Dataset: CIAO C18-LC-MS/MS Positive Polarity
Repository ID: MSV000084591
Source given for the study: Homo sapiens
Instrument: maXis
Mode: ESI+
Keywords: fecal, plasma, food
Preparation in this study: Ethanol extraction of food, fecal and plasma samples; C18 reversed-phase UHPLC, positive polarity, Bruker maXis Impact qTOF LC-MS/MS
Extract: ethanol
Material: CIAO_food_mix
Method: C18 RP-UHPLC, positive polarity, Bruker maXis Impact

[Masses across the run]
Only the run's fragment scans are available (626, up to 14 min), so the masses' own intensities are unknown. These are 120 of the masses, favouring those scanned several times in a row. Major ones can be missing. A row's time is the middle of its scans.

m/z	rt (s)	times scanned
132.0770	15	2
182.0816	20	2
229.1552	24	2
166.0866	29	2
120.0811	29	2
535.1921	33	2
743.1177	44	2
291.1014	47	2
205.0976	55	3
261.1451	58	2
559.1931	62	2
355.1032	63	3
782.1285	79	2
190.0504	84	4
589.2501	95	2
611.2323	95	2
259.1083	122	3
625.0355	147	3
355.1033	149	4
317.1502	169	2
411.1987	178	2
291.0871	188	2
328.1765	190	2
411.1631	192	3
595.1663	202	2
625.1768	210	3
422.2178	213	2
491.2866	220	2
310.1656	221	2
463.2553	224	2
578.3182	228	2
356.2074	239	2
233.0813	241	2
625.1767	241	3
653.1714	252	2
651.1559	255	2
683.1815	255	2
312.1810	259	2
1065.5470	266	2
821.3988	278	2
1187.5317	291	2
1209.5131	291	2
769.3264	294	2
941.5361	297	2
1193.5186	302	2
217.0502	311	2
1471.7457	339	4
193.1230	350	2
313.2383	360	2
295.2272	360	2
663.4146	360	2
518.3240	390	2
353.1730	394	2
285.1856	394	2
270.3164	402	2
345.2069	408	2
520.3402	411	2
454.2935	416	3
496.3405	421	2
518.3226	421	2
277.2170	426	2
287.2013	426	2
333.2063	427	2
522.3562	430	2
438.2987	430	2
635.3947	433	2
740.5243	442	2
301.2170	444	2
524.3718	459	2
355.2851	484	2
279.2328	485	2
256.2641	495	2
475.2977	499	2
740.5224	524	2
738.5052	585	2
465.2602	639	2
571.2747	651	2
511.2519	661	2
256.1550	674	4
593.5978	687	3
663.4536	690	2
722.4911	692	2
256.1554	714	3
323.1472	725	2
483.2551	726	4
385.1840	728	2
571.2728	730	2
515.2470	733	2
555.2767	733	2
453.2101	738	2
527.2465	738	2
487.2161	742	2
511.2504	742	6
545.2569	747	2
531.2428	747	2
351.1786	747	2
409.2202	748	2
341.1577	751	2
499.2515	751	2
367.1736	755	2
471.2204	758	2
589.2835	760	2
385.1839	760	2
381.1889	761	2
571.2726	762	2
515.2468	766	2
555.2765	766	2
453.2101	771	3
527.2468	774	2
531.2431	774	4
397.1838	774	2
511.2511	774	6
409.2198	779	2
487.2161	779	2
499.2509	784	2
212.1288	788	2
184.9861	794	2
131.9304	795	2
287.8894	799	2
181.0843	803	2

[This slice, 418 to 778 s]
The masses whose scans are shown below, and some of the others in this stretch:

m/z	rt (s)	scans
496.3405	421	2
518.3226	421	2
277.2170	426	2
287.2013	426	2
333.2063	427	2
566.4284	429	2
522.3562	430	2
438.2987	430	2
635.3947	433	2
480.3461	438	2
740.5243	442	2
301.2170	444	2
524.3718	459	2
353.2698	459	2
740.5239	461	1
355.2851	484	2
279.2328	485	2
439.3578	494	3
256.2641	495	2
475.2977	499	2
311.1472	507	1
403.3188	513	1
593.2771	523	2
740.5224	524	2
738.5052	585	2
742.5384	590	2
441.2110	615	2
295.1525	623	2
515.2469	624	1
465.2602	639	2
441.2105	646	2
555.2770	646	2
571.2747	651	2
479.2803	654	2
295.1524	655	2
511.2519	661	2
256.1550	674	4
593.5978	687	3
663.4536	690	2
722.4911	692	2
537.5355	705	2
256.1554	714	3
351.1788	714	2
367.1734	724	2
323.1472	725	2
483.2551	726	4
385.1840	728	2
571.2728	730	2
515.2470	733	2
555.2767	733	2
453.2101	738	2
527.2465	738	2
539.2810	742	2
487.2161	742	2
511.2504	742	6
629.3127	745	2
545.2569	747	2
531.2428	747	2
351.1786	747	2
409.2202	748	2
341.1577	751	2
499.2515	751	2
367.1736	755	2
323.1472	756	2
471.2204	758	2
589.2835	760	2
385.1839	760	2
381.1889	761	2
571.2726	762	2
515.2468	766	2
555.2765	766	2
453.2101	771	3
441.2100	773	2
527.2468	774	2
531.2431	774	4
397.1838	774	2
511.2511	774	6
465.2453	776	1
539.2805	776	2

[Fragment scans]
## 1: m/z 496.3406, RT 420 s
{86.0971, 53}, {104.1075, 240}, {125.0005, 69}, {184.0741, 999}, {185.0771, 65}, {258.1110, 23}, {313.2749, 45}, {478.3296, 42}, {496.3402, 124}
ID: Fragments are those of a lysophosphatidylcholine. Mass fits LPC 16:0, C24H50NO7P, as [M+H]+.
Peak assignments: 496.3402: precursor; 478.3296: C24H49NO6P+ (loss of H2O); 313.2749: C19H37O3+ (loss of C5H14NO4P); 184.0741: C5H15NO4P+; 125.0005: C2H6O4P+; 104.1075: C5H14NO+; 86.0971: C5H12N+

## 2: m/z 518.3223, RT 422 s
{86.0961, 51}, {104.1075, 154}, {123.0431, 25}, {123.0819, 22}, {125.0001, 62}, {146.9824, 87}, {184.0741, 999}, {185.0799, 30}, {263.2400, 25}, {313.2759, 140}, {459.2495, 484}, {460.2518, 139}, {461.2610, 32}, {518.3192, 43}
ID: Comes out with scan 1, and together they fit one molecule, C24H50NO7P, as [M+H]+ there and [M+Na]+ here. That would make the ion C24H50NNaO7P+.
Peak assignments: 518.3192: precursor; 459.2495: C21H41NaO7P+ (loss of C3H9N); 313.2759: C19H37O3+; 146.9824: C2H5NaO4P+; 104.1075: C5H14NO+; 86.0961: C5H12N+

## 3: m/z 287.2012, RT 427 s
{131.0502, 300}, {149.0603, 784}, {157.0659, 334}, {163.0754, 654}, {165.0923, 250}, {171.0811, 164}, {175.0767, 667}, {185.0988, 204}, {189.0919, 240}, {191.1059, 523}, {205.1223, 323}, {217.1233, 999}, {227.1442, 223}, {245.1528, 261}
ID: Ion formula C19H27O2+; adduct and structure open. (p = 1.00). Likely class: Prenol lipids.
Peak assignments: 227.1442: C16H19O+ (loss of C3H8O); 217.1233: C14H17O2+ (loss of C5H10); 205.1223: C13H17O2+ (loss of C6H10); 189.0919: C12H13O2+ (loss of C7H14); 175.0767: C11H11O2+ (loss of C8H16); 171.0811: C12H11O+ (loss of C7H16O); 165.0923: C10H13O2+ (loss of C9H14); 163.0754: C10H11O2+ (loss of C9H16); 157.0659: C11H9O+ (loss of C8H18O); 149.0603: C9H9O2+ (loss of C10H18); 131.0502: C9H7O+ (loss of C10H20O)

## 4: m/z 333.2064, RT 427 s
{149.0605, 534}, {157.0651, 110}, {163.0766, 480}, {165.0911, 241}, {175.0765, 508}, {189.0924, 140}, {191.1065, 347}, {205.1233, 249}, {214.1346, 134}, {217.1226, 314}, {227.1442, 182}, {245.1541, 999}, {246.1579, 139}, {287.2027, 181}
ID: Tentatively Carnosic acid, CC(C)c1cc2c(c(O)c1O)C1(C(=O)O)CCCC(C)(C)C1CC2 (C20H28O4, [M+H]+). (p = 0.52). Likely class: Prenol lipids.
Peak assignments: 287.2027: C19H27O2+ (loss of CH2O2); 245.1541: C16H21O2+ (loss of C4H8O2); 227.1442: C16H19O+ (loss of C4H10O3); 217.1226: C14H17O2+ (loss of C6H12O2); 205.1233: C13H17O2+ (loss of C7H12O2); 191.1065: C12H15O2+ (loss of C8H14O2); 189.0924: C12H13O2+ (loss of C8H16O2); 175.0765: C11H11O2+ (loss of C9H18O2); 165.0911: C10H13O2+ (loss of C10H16O2); 163.0766: C10H11O2+ (loss of C10H18O2); 157.0651: C11H9O+ (loss of C9H20O3); 149.0605: C9H9O2+ (loss of C11H20O2)
Candidates for C20H28O4 [M+H]+, with the chance of each: Carnosic acid, CC(C)c1cc2c(c(O)c1O)C1(C(=O)O)CCCC(C)(C)C1CC2: 0.52; CC(C)c1cc(O)c2c(c1O)CCC1C(C)(C)CCCC21C(=O)O: 0.09; CC(C)c1cc2c(c(O)c1O)C1(OC=O)CCCC(C)(C)C1CC2: 0.09; something else: 0.30

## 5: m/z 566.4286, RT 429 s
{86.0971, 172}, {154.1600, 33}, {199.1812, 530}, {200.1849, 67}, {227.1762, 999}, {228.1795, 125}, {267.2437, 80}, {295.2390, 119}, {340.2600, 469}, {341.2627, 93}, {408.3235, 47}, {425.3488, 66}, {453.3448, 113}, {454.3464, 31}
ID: Likely formula C30H55N5O5 ([M+H]+, ion C30H56N5O5+). (p = 0.99).
Peak assignments: 453.3448: C24H45N4O4+ (loss of C6H11NO); 425.3488: C23H45N4O3+ (loss of C7H11NO2); 408.3235: C23H42N3O3+ (loss of C7H14N2O2); 340.2600: C18H34N3O3+; 295.2390: C17H31N2O2+; 267.2437: C16H31N2O+; 227.1762: C12H23N2O2+; 199.1812: C11H23N2O+; 86.0971: C5H12N+
Candidates for C30H55N5O5 [M+H]+, with the chance of each: CC(C)CC1NC(=O)C(CC(C)C)NC(=O)C(CC(C)C)NC(=O)C(CC(C)C)NC(=O)C(CC(C)C)NC1=O: 0.19; Viscumamide, CCC(C)C1NC(=O)C(CC(C)C)NC(=O)C(C(C)CC)NC(=O)C(CC(C)C)NC(=O)C(CC(C)C)NC1=O: 0.13; Clavatustide C, CCC(C)C1NC(=O)C(CC(C)C)NC(=O)C(CC(C)C)NC(=O)C(CC(C)C)NC(=O)C(C(C)CC)NC1=O: 0.07; Cyclo-(L-Ile-Leu-Leu-Leu-Leu), CCC(C)C1NC(=O)C(CC(C)C)NC(=O)C(CC(C)C)NC(=O)C(CC(C)C)NC(=O)C(CC(C)C)NC1=O: 0.07; something else: 0.54

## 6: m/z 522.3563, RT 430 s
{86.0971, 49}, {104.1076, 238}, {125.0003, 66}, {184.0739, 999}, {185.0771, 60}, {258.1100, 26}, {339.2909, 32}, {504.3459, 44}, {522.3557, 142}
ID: lysophosphatidylcholine; LPC 18:1; C26H52NO7P; [M+H]+.
Peak assignments: 522.3557: precursor; 504.3459: C26H51NO6P+ (loss of H2O); 184.0739: C5H15NO4P+; 125.0003: C2H6O4P+; 104.1076: C5H14NO+; 86.0971: C5H12N+

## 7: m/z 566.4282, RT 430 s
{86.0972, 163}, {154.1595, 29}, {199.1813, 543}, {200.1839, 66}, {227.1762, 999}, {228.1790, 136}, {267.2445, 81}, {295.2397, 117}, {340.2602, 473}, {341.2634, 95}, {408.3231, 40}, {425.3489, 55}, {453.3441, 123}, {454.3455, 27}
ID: Likely formula C30H55N5O5 ([M+H]+, ion C30H56N5O5+). (p = 0.99). Likely class: Carboxylic acids and derivatives.
Peak assignments: 453.3441: C24H45N4O4+ (loss of C6H11NO); 425.3489: C23H45N4O3+ (loss of C7H11NO2); 408.3231: C23H42N3O3+ (loss of C7H14N2O2); 340.2602: C18H34N3O3+; 295.2397: C17H31N2O2+; 267.2445: C16H31N2O+; 227.1762: C12H23N2O2+; 199.1813: C11H23N2O+; 86.0972: C5H12N+
Candidates for C30H55N5O5 [M+H]+, with the chance of each: CC(C)CC1NC(=O)C(CC(C)C)NC(=O)C(CC(C)C)NC(=O)C(CC(C)C)NC(=O)C(CC(C)C)NC1=O: 0.19; Viscumamide, CCC(C)C1NC(=O)C(CC(C)C)NC(=O)C(C(C)CC)NC(=O)C(CC(C)C)NC(=O)C(CC(C)C)NC1=O: 0.13; Clavatustide C, CCC(C)C1NC(=O)C(CC(C)C)NC(=O)C(CC(C)C)NC(=O)C(CC(C)C)NC(=O)C(C(C)CC)NC1=O: 0.07; Cyclo-(L-Ile-Leu-Leu-Leu-Leu), CCC(C)C1NC(=O)C(CC(C)C)NC(=O)C(CC(C)C)NC(=O)C(CC(C)C)NC(=O)C(CC(C)C)NC1=O: 0.07; something else: 0.54

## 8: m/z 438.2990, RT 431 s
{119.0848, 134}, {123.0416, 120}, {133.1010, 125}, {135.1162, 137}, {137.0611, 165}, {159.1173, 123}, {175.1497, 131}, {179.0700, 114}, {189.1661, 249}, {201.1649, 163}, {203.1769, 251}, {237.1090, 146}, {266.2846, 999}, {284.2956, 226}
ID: A weak lead: LPE O-16:1, C21H44NO6P, [M+H]+. (p = 0.63).
Peak assignments: 284.2956: C18H38NO+ (loss of C3H7O5P); 266.2846: C18H36N+ (loss of C3H9O6P); 201.1649: C15H21+; 175.1497: C13H19+; 159.1173: C12H15+; 137.0611: C8H9O2+; 133.1010: C10H13+

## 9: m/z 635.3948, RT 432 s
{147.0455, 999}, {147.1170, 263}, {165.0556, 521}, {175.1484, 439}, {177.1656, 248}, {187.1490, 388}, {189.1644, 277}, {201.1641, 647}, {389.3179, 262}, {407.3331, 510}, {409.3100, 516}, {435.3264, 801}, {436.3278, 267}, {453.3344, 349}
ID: Likely formula C39H54O7 ([M+H]+, ion C39H55O7+). (p = 0.95).
Peak assignments: 435.3264: C30H43O2+; 409.3100: C28H41O2+; 407.3331: C29H43O+; 201.1641: C15H21+; 189.1644: C14H21+; 187.1490: C14H19+; 175.1484: C13H19+; 165.0556: C9H9O3+; 147.1170: C11H15+; 147.0455: C9H7O2+

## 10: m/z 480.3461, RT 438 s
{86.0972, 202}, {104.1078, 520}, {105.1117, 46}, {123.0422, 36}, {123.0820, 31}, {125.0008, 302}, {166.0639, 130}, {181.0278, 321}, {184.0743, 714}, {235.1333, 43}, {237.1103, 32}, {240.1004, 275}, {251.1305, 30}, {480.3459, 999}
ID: Likely formula C24H50NO6P ([M+H]+, ion C24H51NO6P+). (p = 0.97). Likely class: Glycerophospholipids.
Peak assignments: 480.3459: precursor; 240.1004: C8H19NO5P+; 235.1333: C14H19O3+; 184.0743: C5H15NO4P+; 181.0278: C5H10O5P+; 166.0639: C5H13NO3P+; 125.0008: C2H6O4P+; 104.1078: C5H14NO+; 86.0972: C5H12N+

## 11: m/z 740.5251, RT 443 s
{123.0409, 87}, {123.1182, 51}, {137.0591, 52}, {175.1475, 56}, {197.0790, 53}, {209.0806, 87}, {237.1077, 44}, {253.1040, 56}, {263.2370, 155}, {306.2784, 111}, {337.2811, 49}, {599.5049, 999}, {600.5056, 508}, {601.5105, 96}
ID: Level 3: PE 36:4 | C41H74NO8P | [M+H]+. Only the total of carbons and double bonds is known.
Peak assignments: 599.5049: C39H67O4+ (loss of C2H8NO4P); 263.2370: C18H31O+; 123.1182: C9H15+

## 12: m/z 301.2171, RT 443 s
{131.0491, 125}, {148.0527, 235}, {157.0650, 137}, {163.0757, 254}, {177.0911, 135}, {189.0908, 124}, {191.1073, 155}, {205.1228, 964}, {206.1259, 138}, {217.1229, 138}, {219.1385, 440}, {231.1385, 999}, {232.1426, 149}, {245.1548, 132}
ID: Ion formula C20H29O2+; adduct and structure open. (p = 1.00).
Peak assignments: 245.1548: C16H21O2+ (loss of C4H8); 231.1385: C15H19O2+ (loss of C5H10); 219.1385: C14H19O2+ (loss of C6H10); 217.1229: C14H17O2+ (loss of C6H12); 205.1228: C13H17O2+ (loss of C7H12); 191.1073: C12H15O2+ (loss of C8H14); 177.0911: C11H13O2+ (loss of C9H16); 163.0757: C10H11O2+ (loss of C10H18); 157.0650: C11H9O+ (loss of C9H20O); 148.0527: C9H8O2+•; 131.0491: C9H7O+ (loss of C11H22O)
Candidates for C20H28O2 [M+H]+, with the chance of each: C=C(C)c1cc2c(c(OC)c1O)C1(C)CCCC(C)(C)C1C2: 0.09; COc1c(C(C)C)cc2c(c1O)C1=C(CC2)C(C)(C)CCC1 (in silico): 0.03; something else: 0.88

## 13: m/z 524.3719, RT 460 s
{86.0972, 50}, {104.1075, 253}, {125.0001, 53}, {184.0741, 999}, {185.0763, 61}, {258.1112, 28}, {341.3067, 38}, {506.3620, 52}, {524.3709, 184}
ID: LPC 18:0, C26H54NO7P, [M+H]+; lysophosphatidylcholine by its class-specific fragments.
Peak assignments: 524.3709: precursor; 506.3620: C26H53NO6P+ (loss of H2O); 184.0741: C5H15NO4P+; 125.0001: C2H6O4P+; 104.1075: C5H14NO+; 86.0972: C5H12N+

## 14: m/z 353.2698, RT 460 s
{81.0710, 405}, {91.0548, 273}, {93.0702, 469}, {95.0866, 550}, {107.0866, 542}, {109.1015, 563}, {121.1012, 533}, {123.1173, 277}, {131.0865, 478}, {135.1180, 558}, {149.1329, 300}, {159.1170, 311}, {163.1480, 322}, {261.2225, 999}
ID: A weak lead: MG 18:3, C21H36O4, [M+H]+. (p = 0.50).
Peak assignments: 261.2225: C18H29O+ (loss of C3H8O3); 163.1480: C12H19+ (loss of C9H18O4); 159.1170: C12H15+; 149.1329: C11H17+; 135.1180: C10H15+; 131.0865: C10H11+; 123.1173: C9H15+; 121.1012: C9H13+; 109.1015: C8H13+; 107.0866: C8H11+; 95.0866: C7H11+; 93.0702: C7H9+; 91.0548: C7H7+; 81.0710: C6H9+

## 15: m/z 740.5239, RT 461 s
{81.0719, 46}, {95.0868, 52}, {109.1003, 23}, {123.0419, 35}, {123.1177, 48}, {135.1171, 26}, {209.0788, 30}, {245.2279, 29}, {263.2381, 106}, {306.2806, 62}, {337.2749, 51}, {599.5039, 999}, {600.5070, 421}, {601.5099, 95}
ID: PE 36:4, C41H74NO8P, [M+H]+; phosphatidylethanolamine by its class-specific fragments.
Peak assignments: 599.5039: C39H67O4+ (loss of C2H8NO4P); 337.2749: C21H37O3+; 306.2806: C20H36NO+; 263.2381: C18H31O+; 123.1177: C9H15+; 95.0868: C7H11+

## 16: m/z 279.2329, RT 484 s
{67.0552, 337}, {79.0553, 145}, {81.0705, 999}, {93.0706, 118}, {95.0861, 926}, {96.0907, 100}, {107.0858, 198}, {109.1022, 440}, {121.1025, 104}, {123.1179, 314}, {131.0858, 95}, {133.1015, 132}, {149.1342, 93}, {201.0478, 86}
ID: Ion formula C18H31O2+; adduct and structure open. (p = 1.00). Likely class: Fatty Acyls.
Peak assignments: 133.1015: C10H13+ (loss of C8H18O2); 131.0858: C10H11+; 123.1179: C9H15+ (loss of C9H16O2); 121.1025: C9H13+ (loss of C9H18O2); 109.1022: C8H13+ (loss of C10H18O2); 107.0858: C8H11+ (loss of C10H20O2); 95.0861: C7H11+ (loss of C11H20O2); 93.0706: C7H9+ (loss of C11H22O2); 81.0705: C6H9+ (loss of C12H22O2); 79.0553: C6H7+; 67.0552: C5H7+

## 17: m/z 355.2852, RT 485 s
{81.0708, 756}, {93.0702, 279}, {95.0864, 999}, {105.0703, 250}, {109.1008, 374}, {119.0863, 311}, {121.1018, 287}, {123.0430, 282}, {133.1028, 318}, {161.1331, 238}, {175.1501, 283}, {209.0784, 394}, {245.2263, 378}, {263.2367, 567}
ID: Ion formula C21H39O4+; adduct and structure open. (p = 1.00).
Peak assignments: 245.2263: C18H29+; 161.1331: C12H17+; 121.1018: C9H13+; 119.0863: C9H11+; 109.1008: C8H13+; 105.0703: C8H9+; 95.0864: C7H11+; 93.0702: C7H9+; 81.0708: C6H9+

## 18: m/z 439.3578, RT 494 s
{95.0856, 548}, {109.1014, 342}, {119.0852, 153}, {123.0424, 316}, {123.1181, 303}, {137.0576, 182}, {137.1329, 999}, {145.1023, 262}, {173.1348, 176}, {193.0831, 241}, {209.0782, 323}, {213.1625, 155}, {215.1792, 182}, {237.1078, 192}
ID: Ion formula C30H47O2+; adduct and structure open. (p = 1.00).
Peak assignments: 145.1023: C11H13+; 137.1329: C10H17+; 123.1181: C9H15+; 119.0852: C9H11+; 109.1014: C8H13+; 95.0856: C7H11+
Candidates for C30H48O3 [M+H-H2O]+, with the chance of each: Betulinic Acid, C=C(C)C1CCC2(C(=O)O)CCC3(C)C(CCC4C5(C)CCC(O)C(C)(C)C5CCC43C)C12: 0.11; something else: 0.89

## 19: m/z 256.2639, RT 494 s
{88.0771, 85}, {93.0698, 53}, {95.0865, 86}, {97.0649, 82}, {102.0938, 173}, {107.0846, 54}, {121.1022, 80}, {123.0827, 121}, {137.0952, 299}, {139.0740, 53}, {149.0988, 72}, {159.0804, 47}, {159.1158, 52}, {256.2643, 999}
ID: Ion formula C16H34NO+; adduct and structure open. A better scan would help confirm this.

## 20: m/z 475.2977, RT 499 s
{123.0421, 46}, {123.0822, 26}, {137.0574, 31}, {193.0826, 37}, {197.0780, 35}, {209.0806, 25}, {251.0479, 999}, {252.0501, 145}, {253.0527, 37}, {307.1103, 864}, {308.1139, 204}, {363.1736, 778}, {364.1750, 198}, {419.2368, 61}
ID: Likely formula C28H43O4P ([M+H]+, ion C28H44O4P+). (p = 0.88). Likely class: Organic phosphoric acids and derivatives.
Peak assignments: 419.2368: C24H36O4P+ (loss of C4H8); 363.1736: C20H28O4P+ (loss of C8H16); 307.1103: C16H20O4P+ (loss of C12H24); 251.0479: C12H12O4P+

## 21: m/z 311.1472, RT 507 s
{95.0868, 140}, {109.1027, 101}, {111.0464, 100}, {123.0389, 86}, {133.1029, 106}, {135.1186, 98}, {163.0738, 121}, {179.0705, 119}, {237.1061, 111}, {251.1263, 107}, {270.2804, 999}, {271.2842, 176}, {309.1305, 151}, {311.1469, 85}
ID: Best ion formula, uncertain: C14H24NaO6+. The call may need more than this one scan. Much of the strong signal is not assigned to this ion.

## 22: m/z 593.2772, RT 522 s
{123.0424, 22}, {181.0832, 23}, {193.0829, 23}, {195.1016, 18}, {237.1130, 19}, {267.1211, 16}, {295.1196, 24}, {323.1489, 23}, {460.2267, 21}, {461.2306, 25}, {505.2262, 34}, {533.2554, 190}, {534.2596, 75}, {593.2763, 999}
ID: Best ion formula, uncertain: C35H37N4O5+. (p = 0.52). Likely class: Tetrapyrroles and derivatives.
Peak assignments: 593.2763: precursor; 533.2554: C33H33N4O3+ (loss of C2H4O2); 505.2262: C31H29N4O3+ (loss of C4H8O2); 323.1489: C15H21N3O5+•; 295.1196: C16H15N4O2+; 237.1130: C13H17O4+; 195.1016: C11H15O3+; 193.0829: C6H13N2O5+; 181.0832: C5H13N2O5+; 123.0424: C5H5N3O+•

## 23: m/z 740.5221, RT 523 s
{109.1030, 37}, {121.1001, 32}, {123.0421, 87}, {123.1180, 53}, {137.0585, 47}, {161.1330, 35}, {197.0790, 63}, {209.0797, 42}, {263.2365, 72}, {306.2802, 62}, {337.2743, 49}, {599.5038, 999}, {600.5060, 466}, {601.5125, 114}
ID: Fragments are those of a phosphatidylethanolamine. Mass fits PE 36:4, C41H74NO8P, as [M+H]+.
Peak assignments: 599.5038: C39H67O4+ (loss of C2H8NO4P); 337.2743: C21H37O3+; 306.2802: C20H36NO+; 123.1180: C9H15+

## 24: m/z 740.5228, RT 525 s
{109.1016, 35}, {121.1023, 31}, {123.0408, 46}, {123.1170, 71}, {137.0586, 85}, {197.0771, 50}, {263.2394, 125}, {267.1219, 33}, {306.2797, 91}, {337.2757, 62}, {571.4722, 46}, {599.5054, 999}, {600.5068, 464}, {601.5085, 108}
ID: [M+H]+ of PE 36:4, C41H74NO8P (rule-based lipid annotation).
Peak assignments: 599.5054: C39H67O4+ (loss of C2H8NO4P); 571.4722: C37H63O4+ (loss of C4H12NO4P); 337.2757: C21H37O3+; 306.2797: C20H36NO+; 123.1170: C9H15+

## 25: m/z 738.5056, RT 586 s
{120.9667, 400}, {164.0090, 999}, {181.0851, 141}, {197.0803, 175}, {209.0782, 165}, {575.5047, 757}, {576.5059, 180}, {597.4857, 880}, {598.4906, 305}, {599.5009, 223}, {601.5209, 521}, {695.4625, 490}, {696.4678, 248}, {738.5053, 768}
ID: Ion formula C39H74NNaO8P+; adduct and structure open. (p = 0.98). Likely class: Glycerophospholipids.
Peak assignments: 738.5053: precursor; 695.4625: C37H69NaO8P+ (loss of C2H5N); 601.5209: C37H70NaO4+ (loss of C2H4NO4P); 599.5009: C37H68NaO4+ (loss of C2H6NO4P); 597.4857: C37H66NaO4+ (loss of C2H8NO4P); 181.0851: C8H14NaO3+; 164.0090: C2H8NNaO4P+

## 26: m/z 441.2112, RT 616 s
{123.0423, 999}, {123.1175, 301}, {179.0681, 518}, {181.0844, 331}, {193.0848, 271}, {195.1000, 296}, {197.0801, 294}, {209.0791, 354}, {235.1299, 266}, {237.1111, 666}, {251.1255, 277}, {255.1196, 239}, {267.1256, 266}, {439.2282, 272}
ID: Likely formula C20H34O9 ([M+Na]+, ion C20H34NaO9+). A better scan would help confirm this. (p = 0.81).
Peak assignments: 251.1255: C12H20NaO4+ (loss of C8H14O5); 237.1111: C11H18NaO4+; 209.0791: C9H14NaO4+; 197.0801: C8H14NaO4+; 195.1000: C9H16NaO3+; 193.0848: C9H14NaO3+; 181.0844: C8H14NaO3+; 179.0681: C8H12NaO3+; 123.1175: C9H15+; 123.0423: C5H8NaO2+

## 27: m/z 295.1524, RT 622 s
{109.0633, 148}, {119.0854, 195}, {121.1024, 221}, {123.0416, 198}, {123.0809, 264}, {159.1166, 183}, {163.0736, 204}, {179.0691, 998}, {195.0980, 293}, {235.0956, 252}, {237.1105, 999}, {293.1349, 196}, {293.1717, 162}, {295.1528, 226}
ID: Best ion formula, uncertain: C14H24NaO5+. A better scan would help confirm this. (p = 0.76).
Peak assignments: 295.1528: precursor; 237.1105: C11H18NaO4+ (loss of C3H6O); 235.0956: C11H16NaO4+ (loss of C3H8O); 179.0691: C8H12NaO3+ (loss of C6H12O2); 163.0736: C8H12NaO2+ (loss of C6H12O3); 159.1166: C12H15+; 123.0809: C8H11O+ (loss of C6H13NaO4); 123.0416: C5H8NaO2+ (loss of C9H16O3); 121.1024: C9H13+ (loss of C5H11NaO5); 119.0854: C9H11+; 109.0633: C5H10NaO+ (loss of C9H14O4)
Candidates for C14H24O5 [M+Na]+, with the chance of each: 1,2-bis[(4S)-2,2-dimethyl-1,3-dioxolan-4-yl]but-3-en-2-ol, C=CC(O)(CC1COC(C)(C)O1)C1COC(C)(C)O1: 0.12; something else: 0.88

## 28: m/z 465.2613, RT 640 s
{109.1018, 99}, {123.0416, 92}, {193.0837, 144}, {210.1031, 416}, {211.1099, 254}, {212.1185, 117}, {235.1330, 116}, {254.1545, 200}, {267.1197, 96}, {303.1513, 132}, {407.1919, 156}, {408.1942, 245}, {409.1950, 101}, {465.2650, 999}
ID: By mass alone: 109.1018 C8H13+. No confident formula. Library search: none.

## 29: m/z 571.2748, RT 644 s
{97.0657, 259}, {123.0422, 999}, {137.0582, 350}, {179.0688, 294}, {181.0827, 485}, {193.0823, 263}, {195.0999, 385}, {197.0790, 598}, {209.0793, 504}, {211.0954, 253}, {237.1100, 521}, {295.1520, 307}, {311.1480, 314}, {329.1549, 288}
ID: By mass alone: 97.0657 C6H9O+. No confident formula. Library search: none.

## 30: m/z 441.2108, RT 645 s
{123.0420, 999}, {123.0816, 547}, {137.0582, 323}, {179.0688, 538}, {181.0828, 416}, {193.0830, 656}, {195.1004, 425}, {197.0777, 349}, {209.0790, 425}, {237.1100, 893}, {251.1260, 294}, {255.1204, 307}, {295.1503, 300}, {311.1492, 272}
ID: Likely formula C20H34O9 ([M+Na]+, ion C20H34NaO9+). A better scan would help confirm this. (p = 0.81).
Peak assignments: 255.1204: C11H20NaO5+ (loss of C9H14O4); 251.1260: C12H20NaO4+ (loss of C8H14O5); 237.1100: C11H18NaO4+; 209.0790: C9H14NaO4+; 195.1004: C9H16NaO3+; 179.0688: C8H12NaO3+; 137.0582: C6H10NaO2+; 123.0816: C8H11O+; 123.0420: C5H8NaO2+

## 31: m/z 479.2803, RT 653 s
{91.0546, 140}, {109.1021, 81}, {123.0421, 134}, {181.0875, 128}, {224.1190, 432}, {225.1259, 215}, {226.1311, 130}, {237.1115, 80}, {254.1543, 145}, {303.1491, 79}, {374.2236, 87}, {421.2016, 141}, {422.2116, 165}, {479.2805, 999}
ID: By mass alone: 109.1021 C8H13+, 91.0546 C7H7+. Possible markers: 91.0546 (benzyl or tropylium). No confident formula. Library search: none.

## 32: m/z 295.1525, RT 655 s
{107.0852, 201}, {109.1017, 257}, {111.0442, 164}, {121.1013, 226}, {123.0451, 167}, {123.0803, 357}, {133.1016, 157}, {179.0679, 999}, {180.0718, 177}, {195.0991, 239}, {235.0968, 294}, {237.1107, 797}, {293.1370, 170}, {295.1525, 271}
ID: By mass alone: 133.1016 C10H13+, 121.1013 C9H13+, 109.1017 C8H13+. No confident formula. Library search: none.

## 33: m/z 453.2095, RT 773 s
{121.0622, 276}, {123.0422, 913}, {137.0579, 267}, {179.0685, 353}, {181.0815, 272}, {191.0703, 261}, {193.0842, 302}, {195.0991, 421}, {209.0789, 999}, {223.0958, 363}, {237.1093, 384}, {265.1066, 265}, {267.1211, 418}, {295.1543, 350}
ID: Likely formula C21H34O9 ([M+Na]+, ion C21H34NaO9+). A better scan would help confirm this. (p = 0.72).
Peak assignments: 295.1543: C16H23O5+ (loss of C5H11NaO4); 267.1211: C12H20NaO5+ (loss of C9H14O4); 265.1066: C12H18NaO5+ (loss of C9H16O4); 223.0958: C10H16NaO4+; 209.0789: C9H14NaO4+; 195.0991: C9H16NaO3+; 193.0842: C9H14NaO3+; 191.0703: C11H11O3+; 179.0685: C8H12NaO3+; 137.0579: C6H10NaO2+; 123.0422: C5H8NaO2+; 121.0622: C6H10NaO+

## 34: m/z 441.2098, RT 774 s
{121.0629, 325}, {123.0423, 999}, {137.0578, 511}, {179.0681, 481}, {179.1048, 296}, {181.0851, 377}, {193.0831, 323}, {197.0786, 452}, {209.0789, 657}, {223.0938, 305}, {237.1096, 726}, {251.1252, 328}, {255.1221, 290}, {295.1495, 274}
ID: No confident formula. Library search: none.

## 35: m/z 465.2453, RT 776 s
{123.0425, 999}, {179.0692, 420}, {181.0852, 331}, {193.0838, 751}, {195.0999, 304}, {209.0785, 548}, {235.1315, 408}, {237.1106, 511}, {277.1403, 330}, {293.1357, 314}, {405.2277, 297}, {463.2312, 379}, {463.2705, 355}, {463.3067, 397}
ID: No confident formula. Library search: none.

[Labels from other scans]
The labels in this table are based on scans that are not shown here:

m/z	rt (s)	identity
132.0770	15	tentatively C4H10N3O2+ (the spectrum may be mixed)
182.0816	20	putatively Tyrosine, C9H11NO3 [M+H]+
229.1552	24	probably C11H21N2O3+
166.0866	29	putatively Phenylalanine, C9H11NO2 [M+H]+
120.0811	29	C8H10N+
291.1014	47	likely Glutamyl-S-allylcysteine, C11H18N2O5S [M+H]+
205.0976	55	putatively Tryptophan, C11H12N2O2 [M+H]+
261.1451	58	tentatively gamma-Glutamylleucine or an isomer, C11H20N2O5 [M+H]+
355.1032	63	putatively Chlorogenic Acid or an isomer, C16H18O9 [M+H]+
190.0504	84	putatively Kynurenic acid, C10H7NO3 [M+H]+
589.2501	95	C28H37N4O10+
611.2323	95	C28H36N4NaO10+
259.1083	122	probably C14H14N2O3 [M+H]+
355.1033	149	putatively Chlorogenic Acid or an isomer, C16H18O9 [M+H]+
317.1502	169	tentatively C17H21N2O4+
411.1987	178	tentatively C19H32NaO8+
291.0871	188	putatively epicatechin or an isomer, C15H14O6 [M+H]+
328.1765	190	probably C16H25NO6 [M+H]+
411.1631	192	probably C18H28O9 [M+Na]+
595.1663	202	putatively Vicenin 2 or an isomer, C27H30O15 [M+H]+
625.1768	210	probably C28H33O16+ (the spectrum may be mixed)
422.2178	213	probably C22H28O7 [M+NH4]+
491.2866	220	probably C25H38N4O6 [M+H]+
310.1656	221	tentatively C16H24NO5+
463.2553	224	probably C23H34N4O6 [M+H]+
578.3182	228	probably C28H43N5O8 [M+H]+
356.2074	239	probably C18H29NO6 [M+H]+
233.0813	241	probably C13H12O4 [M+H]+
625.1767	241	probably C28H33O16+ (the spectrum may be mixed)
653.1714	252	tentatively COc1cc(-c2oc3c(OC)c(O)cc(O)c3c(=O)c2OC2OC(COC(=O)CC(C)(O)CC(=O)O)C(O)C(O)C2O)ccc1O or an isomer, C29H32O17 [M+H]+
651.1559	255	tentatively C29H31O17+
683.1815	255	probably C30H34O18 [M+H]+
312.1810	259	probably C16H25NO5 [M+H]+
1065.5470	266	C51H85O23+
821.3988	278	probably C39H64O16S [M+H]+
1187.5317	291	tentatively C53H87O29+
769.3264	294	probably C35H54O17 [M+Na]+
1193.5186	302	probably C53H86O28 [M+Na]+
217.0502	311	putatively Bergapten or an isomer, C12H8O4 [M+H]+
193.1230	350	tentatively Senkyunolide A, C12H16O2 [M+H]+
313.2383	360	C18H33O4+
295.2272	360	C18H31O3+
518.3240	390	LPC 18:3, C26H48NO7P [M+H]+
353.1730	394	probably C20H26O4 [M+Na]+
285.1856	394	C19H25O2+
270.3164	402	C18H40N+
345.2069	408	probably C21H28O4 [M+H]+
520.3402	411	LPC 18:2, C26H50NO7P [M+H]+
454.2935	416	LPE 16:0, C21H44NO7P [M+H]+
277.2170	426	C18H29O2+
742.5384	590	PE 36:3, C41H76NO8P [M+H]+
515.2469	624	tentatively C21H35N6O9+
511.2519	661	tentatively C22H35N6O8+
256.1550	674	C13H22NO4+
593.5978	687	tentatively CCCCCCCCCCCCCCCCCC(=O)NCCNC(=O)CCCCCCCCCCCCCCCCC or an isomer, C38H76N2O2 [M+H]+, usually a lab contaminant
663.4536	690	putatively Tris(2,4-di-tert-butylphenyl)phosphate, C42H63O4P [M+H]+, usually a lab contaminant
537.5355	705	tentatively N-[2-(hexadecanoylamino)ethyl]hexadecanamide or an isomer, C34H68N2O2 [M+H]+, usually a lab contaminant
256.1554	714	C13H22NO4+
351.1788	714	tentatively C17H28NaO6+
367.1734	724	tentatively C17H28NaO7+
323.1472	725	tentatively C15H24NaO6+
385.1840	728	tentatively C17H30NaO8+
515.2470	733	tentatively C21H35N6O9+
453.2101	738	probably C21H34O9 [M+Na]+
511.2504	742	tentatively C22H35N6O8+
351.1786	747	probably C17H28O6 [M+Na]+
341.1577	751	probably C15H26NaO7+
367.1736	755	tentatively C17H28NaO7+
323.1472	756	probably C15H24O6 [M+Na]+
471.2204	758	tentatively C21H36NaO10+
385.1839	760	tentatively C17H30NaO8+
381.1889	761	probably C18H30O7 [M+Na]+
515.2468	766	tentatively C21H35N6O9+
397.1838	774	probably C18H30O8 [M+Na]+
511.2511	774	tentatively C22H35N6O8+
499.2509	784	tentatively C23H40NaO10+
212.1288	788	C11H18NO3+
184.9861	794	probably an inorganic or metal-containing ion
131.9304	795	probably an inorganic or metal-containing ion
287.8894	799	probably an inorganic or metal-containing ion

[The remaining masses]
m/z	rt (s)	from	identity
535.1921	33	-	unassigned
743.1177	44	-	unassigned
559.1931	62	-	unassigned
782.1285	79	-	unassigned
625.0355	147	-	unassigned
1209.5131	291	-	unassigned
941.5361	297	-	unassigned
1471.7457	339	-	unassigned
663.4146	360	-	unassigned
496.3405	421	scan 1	LPC 16:0, C24H50NO7P [M+H]+
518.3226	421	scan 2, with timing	probably [M+Na]+ of the molecule that gives 496.3405 (LPC 16:0)
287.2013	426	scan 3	C19H27O2+
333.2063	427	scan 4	tentatively Carnosic acid, C20H28O4 [M+H]+
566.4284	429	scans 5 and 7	probably C30H55N5O5 [M+H]+
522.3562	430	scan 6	LPC 18:1, C26H52NO7P [M+H]+
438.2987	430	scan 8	tentatively LPE O-16:1, C21H44NO6P [M+H]+
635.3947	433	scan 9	probably C39H54O7 [M+H]+
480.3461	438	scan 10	probably C24H50NO6P [M+H]+
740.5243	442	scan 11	PE 36:4, C41H74NO8P [M+H]+
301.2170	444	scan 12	C20H29O2+
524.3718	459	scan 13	LPC 18:0, C26H54NO7P [M+H]+
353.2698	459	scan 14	tentatively MG 18:3, C21H36O4 [M+H]+
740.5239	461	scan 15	PE 36:4, C41H74NO8P [M+H]+
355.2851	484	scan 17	C21H39O4+
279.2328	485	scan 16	C18H31O2+
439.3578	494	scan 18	C30H47O2+
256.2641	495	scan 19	probably C16H34NO+
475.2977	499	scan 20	probably C28H43O4P [M+H]+
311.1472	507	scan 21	tentatively C14H24NaO6+ (the spectrum may be mixed)
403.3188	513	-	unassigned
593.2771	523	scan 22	tentatively C35H37N4O5+
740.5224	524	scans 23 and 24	PE 36:4, C41H74NO8P [M+H]+
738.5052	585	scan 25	C39H74NNaO8P+
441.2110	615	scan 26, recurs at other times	probably C20H34O9 [M+Na]+ (perhaps background, or a peak's tail)
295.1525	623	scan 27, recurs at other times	tentatively C14H24NaO5+ (perhaps background, or a peak's tail)
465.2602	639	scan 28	unassigned
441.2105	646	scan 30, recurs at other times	probably C20H34O9 [M+Na]+ (perhaps background, or a peak's tail)
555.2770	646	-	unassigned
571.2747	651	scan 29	unassigned
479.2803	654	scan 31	unassigned
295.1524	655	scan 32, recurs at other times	unassigned (perhaps background, or a peak's tail)
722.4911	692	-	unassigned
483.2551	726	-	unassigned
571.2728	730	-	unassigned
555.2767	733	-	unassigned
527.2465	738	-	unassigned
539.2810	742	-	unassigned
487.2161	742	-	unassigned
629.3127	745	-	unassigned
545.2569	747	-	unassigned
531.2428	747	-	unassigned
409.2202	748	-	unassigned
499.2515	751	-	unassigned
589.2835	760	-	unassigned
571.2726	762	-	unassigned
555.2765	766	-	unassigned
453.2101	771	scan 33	probably C21H34O9 [M+Na]+
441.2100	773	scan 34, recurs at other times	unassigned (perhaps background, or a peak's tail)
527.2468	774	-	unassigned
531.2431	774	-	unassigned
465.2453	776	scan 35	unassigned
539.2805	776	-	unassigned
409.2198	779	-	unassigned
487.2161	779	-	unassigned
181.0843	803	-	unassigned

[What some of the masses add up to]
- At 421 s, 2 masses probably come from one molecule, LPC 16:0 (C24H50NO7P): 496.3405 [M+H]+ and 518.3226 [M+Na]+.